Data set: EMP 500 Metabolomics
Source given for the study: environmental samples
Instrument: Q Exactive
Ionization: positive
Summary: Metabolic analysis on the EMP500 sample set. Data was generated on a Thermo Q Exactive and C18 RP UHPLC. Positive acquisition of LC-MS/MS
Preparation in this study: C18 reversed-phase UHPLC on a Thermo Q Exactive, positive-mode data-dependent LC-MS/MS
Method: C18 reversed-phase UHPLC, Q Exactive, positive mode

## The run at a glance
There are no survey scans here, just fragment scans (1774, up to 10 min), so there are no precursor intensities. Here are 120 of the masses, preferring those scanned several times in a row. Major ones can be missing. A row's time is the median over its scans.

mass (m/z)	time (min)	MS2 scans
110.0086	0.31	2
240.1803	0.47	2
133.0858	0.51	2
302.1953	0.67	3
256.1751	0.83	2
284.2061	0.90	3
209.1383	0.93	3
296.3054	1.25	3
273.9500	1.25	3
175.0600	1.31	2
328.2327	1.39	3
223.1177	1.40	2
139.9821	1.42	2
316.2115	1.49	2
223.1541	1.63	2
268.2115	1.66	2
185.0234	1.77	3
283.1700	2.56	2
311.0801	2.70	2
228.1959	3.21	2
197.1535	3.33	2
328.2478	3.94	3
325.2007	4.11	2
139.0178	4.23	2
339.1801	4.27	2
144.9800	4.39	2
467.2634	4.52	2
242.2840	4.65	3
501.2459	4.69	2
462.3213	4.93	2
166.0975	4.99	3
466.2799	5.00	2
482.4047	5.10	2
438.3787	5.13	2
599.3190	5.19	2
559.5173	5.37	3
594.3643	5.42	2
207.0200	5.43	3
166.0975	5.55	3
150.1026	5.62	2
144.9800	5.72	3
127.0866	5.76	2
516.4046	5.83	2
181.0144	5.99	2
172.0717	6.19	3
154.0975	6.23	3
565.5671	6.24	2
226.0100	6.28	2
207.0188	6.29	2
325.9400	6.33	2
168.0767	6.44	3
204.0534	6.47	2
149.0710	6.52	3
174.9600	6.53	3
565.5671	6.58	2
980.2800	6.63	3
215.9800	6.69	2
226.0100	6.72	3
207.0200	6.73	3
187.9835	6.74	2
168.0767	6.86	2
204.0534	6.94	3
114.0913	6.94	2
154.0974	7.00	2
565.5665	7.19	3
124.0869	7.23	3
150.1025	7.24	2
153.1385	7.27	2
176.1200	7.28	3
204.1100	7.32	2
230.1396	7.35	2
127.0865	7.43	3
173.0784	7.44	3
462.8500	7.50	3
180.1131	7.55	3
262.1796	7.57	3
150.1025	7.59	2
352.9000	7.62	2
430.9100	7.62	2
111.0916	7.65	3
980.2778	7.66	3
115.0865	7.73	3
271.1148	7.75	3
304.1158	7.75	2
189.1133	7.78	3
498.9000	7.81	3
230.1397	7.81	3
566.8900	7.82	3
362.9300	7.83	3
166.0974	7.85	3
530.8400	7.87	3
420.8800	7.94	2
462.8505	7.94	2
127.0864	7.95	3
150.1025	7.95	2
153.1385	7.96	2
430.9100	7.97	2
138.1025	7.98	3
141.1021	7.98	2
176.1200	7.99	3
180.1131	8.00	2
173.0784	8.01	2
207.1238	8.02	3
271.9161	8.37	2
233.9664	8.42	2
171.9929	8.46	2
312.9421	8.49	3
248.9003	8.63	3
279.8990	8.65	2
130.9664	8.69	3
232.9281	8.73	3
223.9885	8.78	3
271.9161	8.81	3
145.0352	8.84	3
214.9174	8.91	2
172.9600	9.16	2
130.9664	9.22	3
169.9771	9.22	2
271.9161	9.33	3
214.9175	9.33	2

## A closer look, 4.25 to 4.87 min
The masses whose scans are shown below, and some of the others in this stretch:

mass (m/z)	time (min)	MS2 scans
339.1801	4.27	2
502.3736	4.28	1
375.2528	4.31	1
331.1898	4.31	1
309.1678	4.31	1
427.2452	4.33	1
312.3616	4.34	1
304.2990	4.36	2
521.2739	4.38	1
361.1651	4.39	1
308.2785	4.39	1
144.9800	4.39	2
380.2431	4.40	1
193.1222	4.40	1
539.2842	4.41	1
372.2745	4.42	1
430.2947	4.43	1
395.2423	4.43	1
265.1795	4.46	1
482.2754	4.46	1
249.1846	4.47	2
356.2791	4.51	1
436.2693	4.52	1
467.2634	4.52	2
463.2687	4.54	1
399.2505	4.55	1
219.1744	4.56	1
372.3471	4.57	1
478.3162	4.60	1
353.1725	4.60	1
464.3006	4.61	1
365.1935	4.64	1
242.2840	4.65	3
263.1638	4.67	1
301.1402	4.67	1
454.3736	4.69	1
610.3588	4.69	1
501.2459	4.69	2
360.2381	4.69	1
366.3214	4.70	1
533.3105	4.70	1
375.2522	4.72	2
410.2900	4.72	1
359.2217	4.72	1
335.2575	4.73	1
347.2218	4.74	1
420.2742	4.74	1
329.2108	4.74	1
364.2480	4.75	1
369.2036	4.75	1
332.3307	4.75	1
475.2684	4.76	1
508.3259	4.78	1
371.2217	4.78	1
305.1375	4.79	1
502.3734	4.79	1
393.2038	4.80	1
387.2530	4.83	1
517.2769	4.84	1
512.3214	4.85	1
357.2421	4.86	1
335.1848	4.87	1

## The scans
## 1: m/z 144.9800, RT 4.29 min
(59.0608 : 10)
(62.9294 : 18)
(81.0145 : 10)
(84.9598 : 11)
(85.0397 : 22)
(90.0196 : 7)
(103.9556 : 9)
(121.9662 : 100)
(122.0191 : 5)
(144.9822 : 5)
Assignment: Mass differences fit C2H4O2 to 84.9598.

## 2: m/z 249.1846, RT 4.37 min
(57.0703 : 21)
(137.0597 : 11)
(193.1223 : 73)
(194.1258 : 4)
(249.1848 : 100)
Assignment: Likely 3',5'-Bis(tert-butyl)-4'-hydroxyacetophenone, CC(=O)c1cc(C(C)(C)C)c(O)c(C(C)(C)C)c1 (C16H24O2, [M+H]+). Confidence 0.76.
Peak assignments: 57.0703 C4H9+ (piece *C(C)(C)C) | 137.0597 C8H9O2+ (loss of C8H16) | 193.1223 C12H17O2+ (piece *c1cc(C(C)=O)cc(C(C)(C)C)c1O) | 249.1848 precursor
Structure candidates for C16H24O2 [M+H]+, most likely first: 3',5'-Bis(tert-butyl)-4'-hydroxyacetophenone, CC(=O)c1cc(C(C)(C)C)c(O)c(C(C)(C)C)c1 (0.76) | 1-(3,5-ditert-butyl-2-hydroxyphenyl)ethanone, CC(=O)c1cc(C(C)(C)C)cc(C(C)(C)C)c1O (0.03) | 7-tert-butyl-2,2,8-trimethyl-3,4-dihydrochromen-6-ol, Cc1c2c(cc(O)c1C(C)(C)C)CCC(C)(C)O2 (0.03) | something else (0.18)

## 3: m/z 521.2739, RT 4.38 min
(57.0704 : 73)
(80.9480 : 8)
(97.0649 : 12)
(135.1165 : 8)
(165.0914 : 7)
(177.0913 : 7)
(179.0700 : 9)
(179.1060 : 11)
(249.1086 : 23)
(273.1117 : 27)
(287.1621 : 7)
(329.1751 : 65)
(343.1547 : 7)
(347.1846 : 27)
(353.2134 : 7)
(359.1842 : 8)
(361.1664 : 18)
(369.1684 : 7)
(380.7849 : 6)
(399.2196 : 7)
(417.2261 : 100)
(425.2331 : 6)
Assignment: Likely formula C28H40O9 ([M+H]+, ion C28H41O9+). Confidence 0.85.
Peak assignments: 57.0704 C4H9+ | 97.0649 C6H9O+ | 135.1165 C10H15+ | 165.0914 C10H13O2+ | 177.0913 C11H13O2+ | 179.0700 C10H11O3+ | 179.1060 C11H15O2+ | 273.1117 C16H17O4+ | 329.1751 C20H25O4+ (loss of C8H16O5) | 343.1547 C20H23O5+ (loss of C8H18O4) | 347.1846 C20H27O5+ (loss of C8H14O4) | 359.1842 C21H27O5+ (loss of C7H14O4) | 361.1664 C20H25O6+ (loss of C8H16O3) | 417.2261 C24H33O6+ (loss of C4H8O3) | 425.2331 C26H33O5+

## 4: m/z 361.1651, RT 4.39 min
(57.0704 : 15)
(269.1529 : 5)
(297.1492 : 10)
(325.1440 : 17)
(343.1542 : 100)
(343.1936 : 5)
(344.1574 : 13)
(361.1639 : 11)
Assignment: The ion is C20H25O6+. Confidence 0.96.
Peak assignments: 57.0704 C4H9+ | 269.1529 C18H21O2+ (loss of C2H4O4) | 297.1492 C19H21O3+ (loss of CH2O2 + H2O) | 325.1440 C20H21O4+ (loss of 2 H2O) | 343.1542 C20H23O5+ (loss of H2O) | 361.1639 precursor

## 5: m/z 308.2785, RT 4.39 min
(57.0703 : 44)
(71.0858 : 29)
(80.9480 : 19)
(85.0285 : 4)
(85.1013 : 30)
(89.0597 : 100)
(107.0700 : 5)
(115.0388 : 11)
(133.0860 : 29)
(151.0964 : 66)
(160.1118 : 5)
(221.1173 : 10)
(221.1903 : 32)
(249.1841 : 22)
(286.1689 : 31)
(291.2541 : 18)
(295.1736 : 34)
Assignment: Likely formula C16H34O4 ([M+NH4]+, ion C16H38NO4+). Confidence 0.92. Likely class: Organooxygen compounds.
Peak assignments: 57.0703 C4H9+ | 71.0858 C5H11+ | 85.0285 C4H5O2+ | 85.1013 C6H13+ | 107.0700 C4H11O3+ | 151.0964 C6H15O4+ (loss of C10H23N) | 291.2541 C16H35O4+ (loss of NH3)
Structure candidates for C16H34O4 [M+NH4]+, most likely first: 2-[2-(2-decoxyethoxy)ethoxy]ethanol, CCCCCCCCCCOCCOCCOCCO (0.49) | 2-[2-[2-(8-methylnonoxy)ethoxy]ethoxy]ethanol, CC(C)CCCCCCCOCCOCCOCCO (0.14) | 2-[2-[2-(3-methylnonoxy)ethoxy]ethoxy]ethanol, CCCCCCC(C)CCOCCOCCOCCO (0.06) | 2-[2-[2-(7-methylnonoxy)ethoxy]ethoxy]ethanol, CCC(C)CCCCCCOCCOCCOCCO (0.04) | something else (0.27)

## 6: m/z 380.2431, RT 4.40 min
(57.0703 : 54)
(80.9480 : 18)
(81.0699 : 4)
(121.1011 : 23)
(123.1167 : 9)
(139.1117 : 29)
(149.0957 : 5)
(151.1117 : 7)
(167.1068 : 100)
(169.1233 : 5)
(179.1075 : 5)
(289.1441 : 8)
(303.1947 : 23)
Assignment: Likely formula C21H30O5 ([M+NH4]+, ion C21H34NO5+). Confidence 0.94.
Peak assignments: 57.0703 C4H9+ | 81.0699 C6H9+ | 121.1011 C9H13+ | 123.1167 C9H15+ | 139.1117 C9H15O+ | 149.0957 C10H13O+ | 151.1117 C10H15O+ | 167.1068 C10H15O2+ | 169.1233 C10H17O2+ | 179.1075 C11H15O2+ | 303.1947 C19H27O3+ (loss of C2H7NO2)

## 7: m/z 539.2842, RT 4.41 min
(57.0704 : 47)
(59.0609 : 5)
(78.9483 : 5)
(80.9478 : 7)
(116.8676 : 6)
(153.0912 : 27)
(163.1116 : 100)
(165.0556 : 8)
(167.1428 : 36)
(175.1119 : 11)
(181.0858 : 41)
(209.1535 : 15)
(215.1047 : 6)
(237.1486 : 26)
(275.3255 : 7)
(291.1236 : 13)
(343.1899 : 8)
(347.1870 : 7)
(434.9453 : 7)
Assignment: Tentative composition C28H43O10+. Another ion of the same compound would help confirm this. Confidence 0.88.
Peak assignments: 57.0704 C4H9+ | 153.0912 C9H13O2+ | 163.1116 C11H15O+ | 165.0556 C9H9O3+ | 167.1428 C11H19O+ | 175.1119 C12H15O+ | 181.0858 C10H13O3+ | 209.1535 C13H21O2+ | 237.1486 C14H21O3+ | 291.1236 C16H19O5+ | 343.1899 C21H27O4+ (loss of C7H16O6) | 347.1870 C20H27O5+ (loss of C8H16O5)

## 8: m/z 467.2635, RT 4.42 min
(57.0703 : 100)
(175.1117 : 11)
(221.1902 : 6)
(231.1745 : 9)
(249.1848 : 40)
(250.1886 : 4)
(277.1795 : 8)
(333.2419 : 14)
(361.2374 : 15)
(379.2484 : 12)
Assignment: Tentative composition C25H39O8+. This scan alone may not settle the call. Confidence 0.69.
Peak assignments: 57.0703 C4H9+ | 175.1117 C12H15O+ | 221.1902 C15H25O+ | 231.1745 C16H23O+ | 249.1848 C16H25O2+ | 277.1795 C17H25O3+ (loss of C8H14O5) | 333.2419 C21H33O3+ (loss of C4H6O5) | 361.2374 C22H33O4+ (loss of C3H6O4) | 379.2484 C22H35O5+ (loss of C3H4O3)

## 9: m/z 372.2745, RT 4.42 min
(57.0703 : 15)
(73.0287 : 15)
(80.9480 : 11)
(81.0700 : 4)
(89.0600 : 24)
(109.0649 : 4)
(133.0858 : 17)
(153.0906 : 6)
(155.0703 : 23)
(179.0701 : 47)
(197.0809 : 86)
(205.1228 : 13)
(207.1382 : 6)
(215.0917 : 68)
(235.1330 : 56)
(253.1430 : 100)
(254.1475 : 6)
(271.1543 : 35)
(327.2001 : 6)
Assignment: Likely formula C20H34O5 ([M+NH4]+, ion C20H38NO5+). This scan alone may not settle the call. Confidence 0.79.
Peak assignments: 57.0703 C4H9+ | 73.0287 C3H5O2+ | 81.0700 C6H9+ | 109.0649 C7H9O+ | 153.0906 C9H13O2+ | 155.0703 C8H11O3+ | 179.0701 C10H11O3+ | 197.0809 C10H13O4+ | 215.0917 C10H15O5+ (loss of C10H23N) | 271.1543 C14H23O5+ (loss of C6H15N)

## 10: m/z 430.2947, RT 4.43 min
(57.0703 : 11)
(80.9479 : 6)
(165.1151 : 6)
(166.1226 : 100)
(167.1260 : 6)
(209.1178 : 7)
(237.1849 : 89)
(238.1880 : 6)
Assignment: Tentative composition C26H40NO4+. Another ion of the same compound would help confirm this. Confidence 0.87.
Peak assignments: 57.0703 C4H9+ | 166.1226 C10H16NO+ | 209.1178 C12H17O3+ | 237.1849 C15H25O2+ (loss of C11H15NO2)

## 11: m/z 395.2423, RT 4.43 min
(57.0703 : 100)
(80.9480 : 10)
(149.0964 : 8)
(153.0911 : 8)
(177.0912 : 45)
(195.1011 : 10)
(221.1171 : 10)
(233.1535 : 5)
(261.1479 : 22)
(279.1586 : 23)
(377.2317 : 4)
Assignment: Level 4: C22H35O6+.
Peak assignments: 57.0703 C4H9+ | 149.0964 C10H13O+ | 153.0911 C9H13O2+ | 177.0912 C11H13O2+ | 195.1011 C11H15O3+ | 221.1171 C13H17O3+ (loss of C9H18O3) | 233.1535 C15H21O2+ (loss of C7H14O4) | 261.1479 C16H21O3+ (loss of C6H14O3) | 279.1586 C16H23O4+ (loss of C6H12O2) | 377.2317 C22H33O5+ (loss of H2O)

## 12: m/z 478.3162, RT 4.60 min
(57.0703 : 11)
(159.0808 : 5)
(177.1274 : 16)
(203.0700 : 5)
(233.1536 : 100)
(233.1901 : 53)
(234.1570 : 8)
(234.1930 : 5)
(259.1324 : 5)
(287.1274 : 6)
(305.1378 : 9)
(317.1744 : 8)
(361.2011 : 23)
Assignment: Likely formula C27H40O6 ([M+NH4]+, ion C27H44NO6+). Confidence 0.98.
Peak assignments: 57.0703 C4H9+ | 159.0808 C11H11O+ | 177.1274 C12H17O+ | 203.0700 C12H11O3+ | 233.1536 C15H21O2+ | 233.1901 C16H25O+ | 259.1324 C16H19O3+ | 305.1378 C17H21O5+ (loss of C10H23NO) | 317.1744 C19H25O4+ (loss of C8H19NO2) | 361.2011 C21H29O5+ (loss of C6H15NO)

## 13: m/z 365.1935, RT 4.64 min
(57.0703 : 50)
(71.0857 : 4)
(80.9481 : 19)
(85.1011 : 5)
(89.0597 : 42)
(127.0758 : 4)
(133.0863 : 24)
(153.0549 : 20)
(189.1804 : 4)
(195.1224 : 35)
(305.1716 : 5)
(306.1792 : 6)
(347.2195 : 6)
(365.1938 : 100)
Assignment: Likely formula C18H30O6 ([M+Na]+, ion C18H30NaO6+). Another ion of the same compound would help confirm this. Confidence 0.89.
Peak assignments: 57.0703 C4H9+ | 71.0857 C5H11+ | 85.1011 C6H13+ | 89.0597 C4H9O2+ | 127.0758 C7H11O2+ | 133.0863 C6H13O3+ | 153.0549 C8H9O3+ | 195.1224 C8H19O5+ (loss of C10H11NaO) | 305.1716 C16H26NaO4+ (loss of C2H4O2) | 365.1938 precursor

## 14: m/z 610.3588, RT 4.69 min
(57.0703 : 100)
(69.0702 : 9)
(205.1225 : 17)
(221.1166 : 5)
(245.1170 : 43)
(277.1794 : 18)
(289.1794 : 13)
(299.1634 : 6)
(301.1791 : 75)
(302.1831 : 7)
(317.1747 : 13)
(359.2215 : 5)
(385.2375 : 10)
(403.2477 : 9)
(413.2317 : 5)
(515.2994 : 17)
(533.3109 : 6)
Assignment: Likely formula C32H48O10 ([M+NH4]+, ion C32H52NO10+). Confidence 0.94.
Peak assignments: 57.0703 C4H9+ | 69.0702 C5H9+ | 205.1225 C13H17O2+ | 221.1166 C13H17O3+ | 245.1170 C15H17O3+ | 277.1794 C17H25O3+ | 289.1794 C18H25O3+ | 299.1634 C19H23O3+ | 301.1791 C19H25O3+ | 317.1747 C19H25O4+ | 359.2215 C22H31O4+ | 385.2375 C24H33O4+ | 403.2477 C24H35O5+ | 515.2994 C30H43O7+ | 533.3109 C30H45O8+ (loss of C2H7NO2)

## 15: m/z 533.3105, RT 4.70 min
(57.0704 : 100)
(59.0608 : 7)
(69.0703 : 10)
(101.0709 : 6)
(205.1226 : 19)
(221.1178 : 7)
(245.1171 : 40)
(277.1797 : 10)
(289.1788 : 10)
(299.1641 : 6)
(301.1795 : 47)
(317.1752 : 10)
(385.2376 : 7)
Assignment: The ion is C30H45O8+. Confidence 0.98. Likely class: Prenol lipids.
Peak assignments: 57.0704 C4H9+ | 69.0703 C5H9+ | 205.1226 C13H17O2+ | 221.1178 C13H17O3+ | 245.1171 C15H17O3+ | 277.1797 C17H25O3+ | 289.1788 C18H25O3+ | 299.1641 C19H23O3+ | 301.1795 C19H25O3+ | 317.1752 C19H25O4+ | 385.2376 C24H33O4+ (loss of C6H12O4)

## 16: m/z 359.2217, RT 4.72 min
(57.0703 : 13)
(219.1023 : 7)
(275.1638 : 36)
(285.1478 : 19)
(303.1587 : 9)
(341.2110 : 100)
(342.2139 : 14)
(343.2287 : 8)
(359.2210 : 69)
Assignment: The ion is C22H31O4+. Confidence 0.99.
Peak assignments: 57.0703 C4H9+ | 219.1023 C13H15O3+ (loss of C9H16O) | 275.1638 C17H23O3+ (loss of C5H8O) | 285.1478 C18H21O3+ (loss of C4H10O) | 303.1587 C18H23O4+ (loss of C4H8) | 341.2110 C22H29O3+ (loss of H2O) | 359.2210 precursor

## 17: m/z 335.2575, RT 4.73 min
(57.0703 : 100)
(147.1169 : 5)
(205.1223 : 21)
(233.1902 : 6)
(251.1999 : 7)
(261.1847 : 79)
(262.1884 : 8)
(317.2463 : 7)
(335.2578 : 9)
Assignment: The ion is C21H35O3+. Confidence 1.00.
Peak assignments: 57.0703 C4H9+ | 147.1169 C11H15+ (loss of C10H20O3) | 205.1223 C13H17O2+ (loss of C8H18O) | 233.1902 C16H25O+ (loss of C5H10O2) | 251.1999 C16H27O2+ (loss of C5H8O) | 261.1847 C17H25O2+ (loss of C4H10O) | 317.2463 C21H33O2+ (loss of H2O) | 335.2578 precursor

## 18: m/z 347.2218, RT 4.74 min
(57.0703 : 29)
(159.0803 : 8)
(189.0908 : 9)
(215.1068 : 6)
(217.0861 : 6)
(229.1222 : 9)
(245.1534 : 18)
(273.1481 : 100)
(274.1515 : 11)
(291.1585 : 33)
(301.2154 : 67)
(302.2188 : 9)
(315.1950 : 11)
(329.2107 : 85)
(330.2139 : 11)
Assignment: Likely formula C21H30O4 ([M+H]+, ion C21H31O4+). Confidence 0.98.
Peak assignments: 57.0703 C4H9+ | 159.0803 C11H11O+ (loss of C10H20O3) | 189.0908 C12H13O2+ (loss of C9H18O2) | 215.1068 C14H15O2+ (loss of C7H16O2) | 217.0861 C13H13O3+ (loss of C8H18O) | 229.1222 C15H17O2+ (loss of C6H14O2) | 245.1534 C16H21O2+ (loss of C5H10O2) | 273.1481 C17H21O3+ (loss of C4H10O) | 291.1585 C17H23O4+ (loss of C4H8) | 301.2154 C20H29O2+ (loss of CH2O2) | 315.1950 C20H27O3+ (loss of CH4O) | 329.2107 C21H29O3+ (loss of H2O)

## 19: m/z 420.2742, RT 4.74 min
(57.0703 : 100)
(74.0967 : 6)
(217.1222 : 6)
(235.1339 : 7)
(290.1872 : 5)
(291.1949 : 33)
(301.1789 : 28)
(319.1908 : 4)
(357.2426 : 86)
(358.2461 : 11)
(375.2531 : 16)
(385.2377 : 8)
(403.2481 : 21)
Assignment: The ion is C24H38NO5+. Confidence 0.99.
Peak assignments: 57.0703 C4H9+ | 217.1222 C14H17O2+ | 235.1339 C14H19O3+ (loss of C10H19NO2) | 291.1949 C18H27O3+ (loss of C6H11NO2) | 301.1789 C19H25O3+ (loss of C5H13NO2) | 319.1908 C19H27O4+ (loss of C5H11NO) | 357.2426 C23H33O3+ (loss of CH5NO2) | 375.2531 C23H35O4+ (loss of CH3NO) | 385.2377 C24H33O4+ (loss of H2O + NH3) | 403.2481 C24H35O5+ (loss of NH3)

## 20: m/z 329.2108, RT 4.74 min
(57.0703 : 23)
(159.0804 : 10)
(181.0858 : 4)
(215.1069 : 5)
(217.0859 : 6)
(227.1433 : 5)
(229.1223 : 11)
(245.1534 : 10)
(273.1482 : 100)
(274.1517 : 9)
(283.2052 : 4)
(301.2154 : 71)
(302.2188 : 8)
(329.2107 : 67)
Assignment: Comes out with scan 18, and together they fit one molecule, C21H30O4, as [M+H]+ there and [M+H-H2O]+ here. That would make the ion C21H29O3+.
Peak assignments: 57.0703 C4H9+ | 159.0804 C11H11O+ (loss of C10H18O2) | 181.0858 C10H13O3+ (loss of C11H16) | 215.1069 C14H15O2+ (loss of C7H14O) | 217.0859 C13H13O3+ (loss of C8H16) | 227.1433 C16H19O+ (loss of C5H10O2) | 229.1223 C15H17O2+ (loss of C6H12O) | 245.1534 C16H21O2+ (loss of C5H8O) | 273.1482 C17H21O3+ (loss of C4H8) | 283.2052 C20H27O+ (loss of CH2O2) | 301.2154 C20H29O2+ (loss of CO) | 329.2107 precursor

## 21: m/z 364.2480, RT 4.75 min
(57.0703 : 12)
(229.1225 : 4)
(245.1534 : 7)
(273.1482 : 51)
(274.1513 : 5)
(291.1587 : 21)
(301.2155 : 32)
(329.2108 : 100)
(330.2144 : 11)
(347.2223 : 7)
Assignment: Appears at about the same time as scan 18, and the two masses fit one molecule, C21H30O4, as [M+H]+ there and [M+NH4]+ here. That would make the ion C21H34NO4+.
Peak assignments: 57.0703 C4H9+ | 245.1534 C16H21O2+ (loss of C5H13NO2) | 291.1587 C17H23O4+ (loss of C4H11N) | 301.2155 C20H29O2+ (loss of CH5NO2) | 329.2108 C21H29O3+ (loss of H2O + NH3) | 347.2223 C21H31O4+ (loss of NH3)

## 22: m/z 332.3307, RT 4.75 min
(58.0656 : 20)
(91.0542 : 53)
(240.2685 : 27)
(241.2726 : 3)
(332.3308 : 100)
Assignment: The ion is C23H42N+. Confidence 1.00. Likely class: Benzene and substituted derivatives.
Peak assignments: 58.0656 C3H8N+ | 91.0542 C7H7+ | 240.2685 C16H34N+ (loss of C7H8) | 332.3308 precursor

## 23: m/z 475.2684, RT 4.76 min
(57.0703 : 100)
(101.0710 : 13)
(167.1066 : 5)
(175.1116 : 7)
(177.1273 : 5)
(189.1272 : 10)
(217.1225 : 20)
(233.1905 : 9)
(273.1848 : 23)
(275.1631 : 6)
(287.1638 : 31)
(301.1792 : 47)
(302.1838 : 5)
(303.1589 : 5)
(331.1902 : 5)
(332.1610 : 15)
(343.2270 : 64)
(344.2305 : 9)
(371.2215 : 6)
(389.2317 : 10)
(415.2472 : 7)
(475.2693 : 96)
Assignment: Mass differences fit C5H8O4 to 343.2270. Fragments with one fitting formula: 101.0710 C4H9N2O+, 57.0703 C4H9+.

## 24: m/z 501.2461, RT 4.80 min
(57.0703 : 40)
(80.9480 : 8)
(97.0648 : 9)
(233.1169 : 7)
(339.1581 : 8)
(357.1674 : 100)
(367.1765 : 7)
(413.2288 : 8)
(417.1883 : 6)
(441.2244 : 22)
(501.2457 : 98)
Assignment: Tentative composition C26H38NaO8+. Confidence 0.80.
Peak assignments: 57.0703 C4H9+ | 97.0648 C6H9O+ | 233.1169 C14H17O3+ | 339.1581 C19H24NaO4+ (loss of C7H14O4) | 357.1674 C19H26NaO5+ (loss of C7H12O3) | 367.1765 C19H27O7+ (loss of C7H11NaO) | 413.2288 C23H34NaO5+ (loss of C3H4O3) | 417.1883 C21H30NaO7+ (loss of C5H8O) | 441.2244 C24H34NaO6+ (loss of C2H4O2) | 501.2457 precursor

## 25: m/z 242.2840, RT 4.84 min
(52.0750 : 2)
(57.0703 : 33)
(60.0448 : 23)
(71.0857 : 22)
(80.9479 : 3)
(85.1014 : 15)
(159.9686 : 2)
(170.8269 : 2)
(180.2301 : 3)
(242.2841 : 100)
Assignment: The ion is C16H36N+. Confidence 1.00. Likely class: Organonitrogen compounds.
Peak assignments: 57.0703 C4H9+ (loss of C12H27N) | 71.0857 C5H11+ (loss of C11H25N) | 85.1014 C6H13+ (loss of C10H23N) | 242.2841 precursor

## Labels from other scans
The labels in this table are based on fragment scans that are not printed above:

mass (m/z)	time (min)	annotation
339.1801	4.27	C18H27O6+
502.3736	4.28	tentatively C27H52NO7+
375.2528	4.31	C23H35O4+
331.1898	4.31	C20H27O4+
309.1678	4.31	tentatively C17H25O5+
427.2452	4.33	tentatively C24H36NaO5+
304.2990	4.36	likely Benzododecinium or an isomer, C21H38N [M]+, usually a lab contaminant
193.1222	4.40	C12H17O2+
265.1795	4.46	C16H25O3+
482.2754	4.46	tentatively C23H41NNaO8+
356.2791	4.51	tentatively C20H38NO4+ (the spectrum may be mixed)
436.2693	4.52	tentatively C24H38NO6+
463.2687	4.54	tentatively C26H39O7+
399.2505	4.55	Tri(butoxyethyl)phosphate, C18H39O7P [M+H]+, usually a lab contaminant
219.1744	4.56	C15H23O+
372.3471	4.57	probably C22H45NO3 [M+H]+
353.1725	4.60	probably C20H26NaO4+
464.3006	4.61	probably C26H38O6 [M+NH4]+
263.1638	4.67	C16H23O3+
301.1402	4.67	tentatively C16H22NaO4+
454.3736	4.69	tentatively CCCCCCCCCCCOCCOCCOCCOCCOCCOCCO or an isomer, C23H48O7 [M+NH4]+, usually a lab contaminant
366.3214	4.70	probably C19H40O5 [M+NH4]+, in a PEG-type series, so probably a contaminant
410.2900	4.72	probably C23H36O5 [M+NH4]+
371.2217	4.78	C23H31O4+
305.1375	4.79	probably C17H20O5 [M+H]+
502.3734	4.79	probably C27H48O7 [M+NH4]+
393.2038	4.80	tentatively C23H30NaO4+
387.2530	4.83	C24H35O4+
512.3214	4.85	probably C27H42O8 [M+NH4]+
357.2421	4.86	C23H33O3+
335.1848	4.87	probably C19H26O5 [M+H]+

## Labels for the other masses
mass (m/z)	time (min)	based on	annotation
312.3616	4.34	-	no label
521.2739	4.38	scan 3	probably C28H40O9 [M+H]+
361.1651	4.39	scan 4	C20H25O6+
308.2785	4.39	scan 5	probably C16H34O4 [M+NH4]+
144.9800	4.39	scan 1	no label
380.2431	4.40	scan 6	probably C21H30O5 [M+NH4]+
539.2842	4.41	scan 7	tentatively C28H43O10+
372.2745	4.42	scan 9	probably C20H34O5 [M+NH4]+
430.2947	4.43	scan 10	tentatively C26H40NO4+
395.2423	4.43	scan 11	C22H35O6+
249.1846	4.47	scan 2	likely 3',5'-Bis(tert-butyl)-4'-hydroxyacetophenone, C16H24O2 [M+H]+, usually a lab contaminant
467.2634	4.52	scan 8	tentatively C25H39O8+
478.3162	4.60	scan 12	probably C27H40O6 [M+NH4]+
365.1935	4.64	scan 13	probably C18H30O6 [M+Na]+
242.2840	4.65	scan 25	C16H36N+
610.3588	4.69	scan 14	probably C32H48O10 [M+NH4]+
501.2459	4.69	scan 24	tentatively C26H38NaO8+
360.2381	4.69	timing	probably [M+NH4]+ of the molecule that gives 365.1935 (C18H30O6)
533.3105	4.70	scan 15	C30H45O8+
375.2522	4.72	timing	probably [M+H-H2O]+ of the molecule that gives 410.2900 (C23H36O5)
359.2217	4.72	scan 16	C22H31O4+
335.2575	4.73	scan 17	C21H35O3+
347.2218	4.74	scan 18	probably C21H30O4 [M+H]+
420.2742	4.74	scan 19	C24H38NO5+
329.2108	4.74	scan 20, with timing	probably [M+H-H2O]+ of the molecule that gives 347.2218 (C21H30O4)
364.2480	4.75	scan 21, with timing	probably [M+NH4]+ of the molecule that gives 347.2218 (C21H30O4)
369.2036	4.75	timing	probably [M+Na]+ of the molecule that gives 347.2218 (C21H30O4)
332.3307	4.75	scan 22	C23H42N+
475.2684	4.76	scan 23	no label
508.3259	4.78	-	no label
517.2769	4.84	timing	probably [M+Na]+ of the molecule that gives 512.3214 (C27H42O8)

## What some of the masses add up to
- At 4.64 min, 2 masses probably come from one molecule, C18H30O6: 365.1935 [M+Na]+ and 360.2381 [M+NH4]+.
- At 4.72 min, 2 masses probably come from one molecule, C23H36O5: 410.2900 [M+NH4]+ and 375.2522 [M+H-H2O]+.
- At 4.74 min, 4 masses probably come from one molecule, C21H30O4: 347.2218 [M+H]+, 369.2036 [M+Na]+, 364.2480 [M+NH4]+ and 329.2108 [M+H-H2O]+.
- At 4.85 min, 2 masses probably come from one molecule, C27H42O8: 512.3214 [M+NH4]+ and 517.2769 [M+Na]+.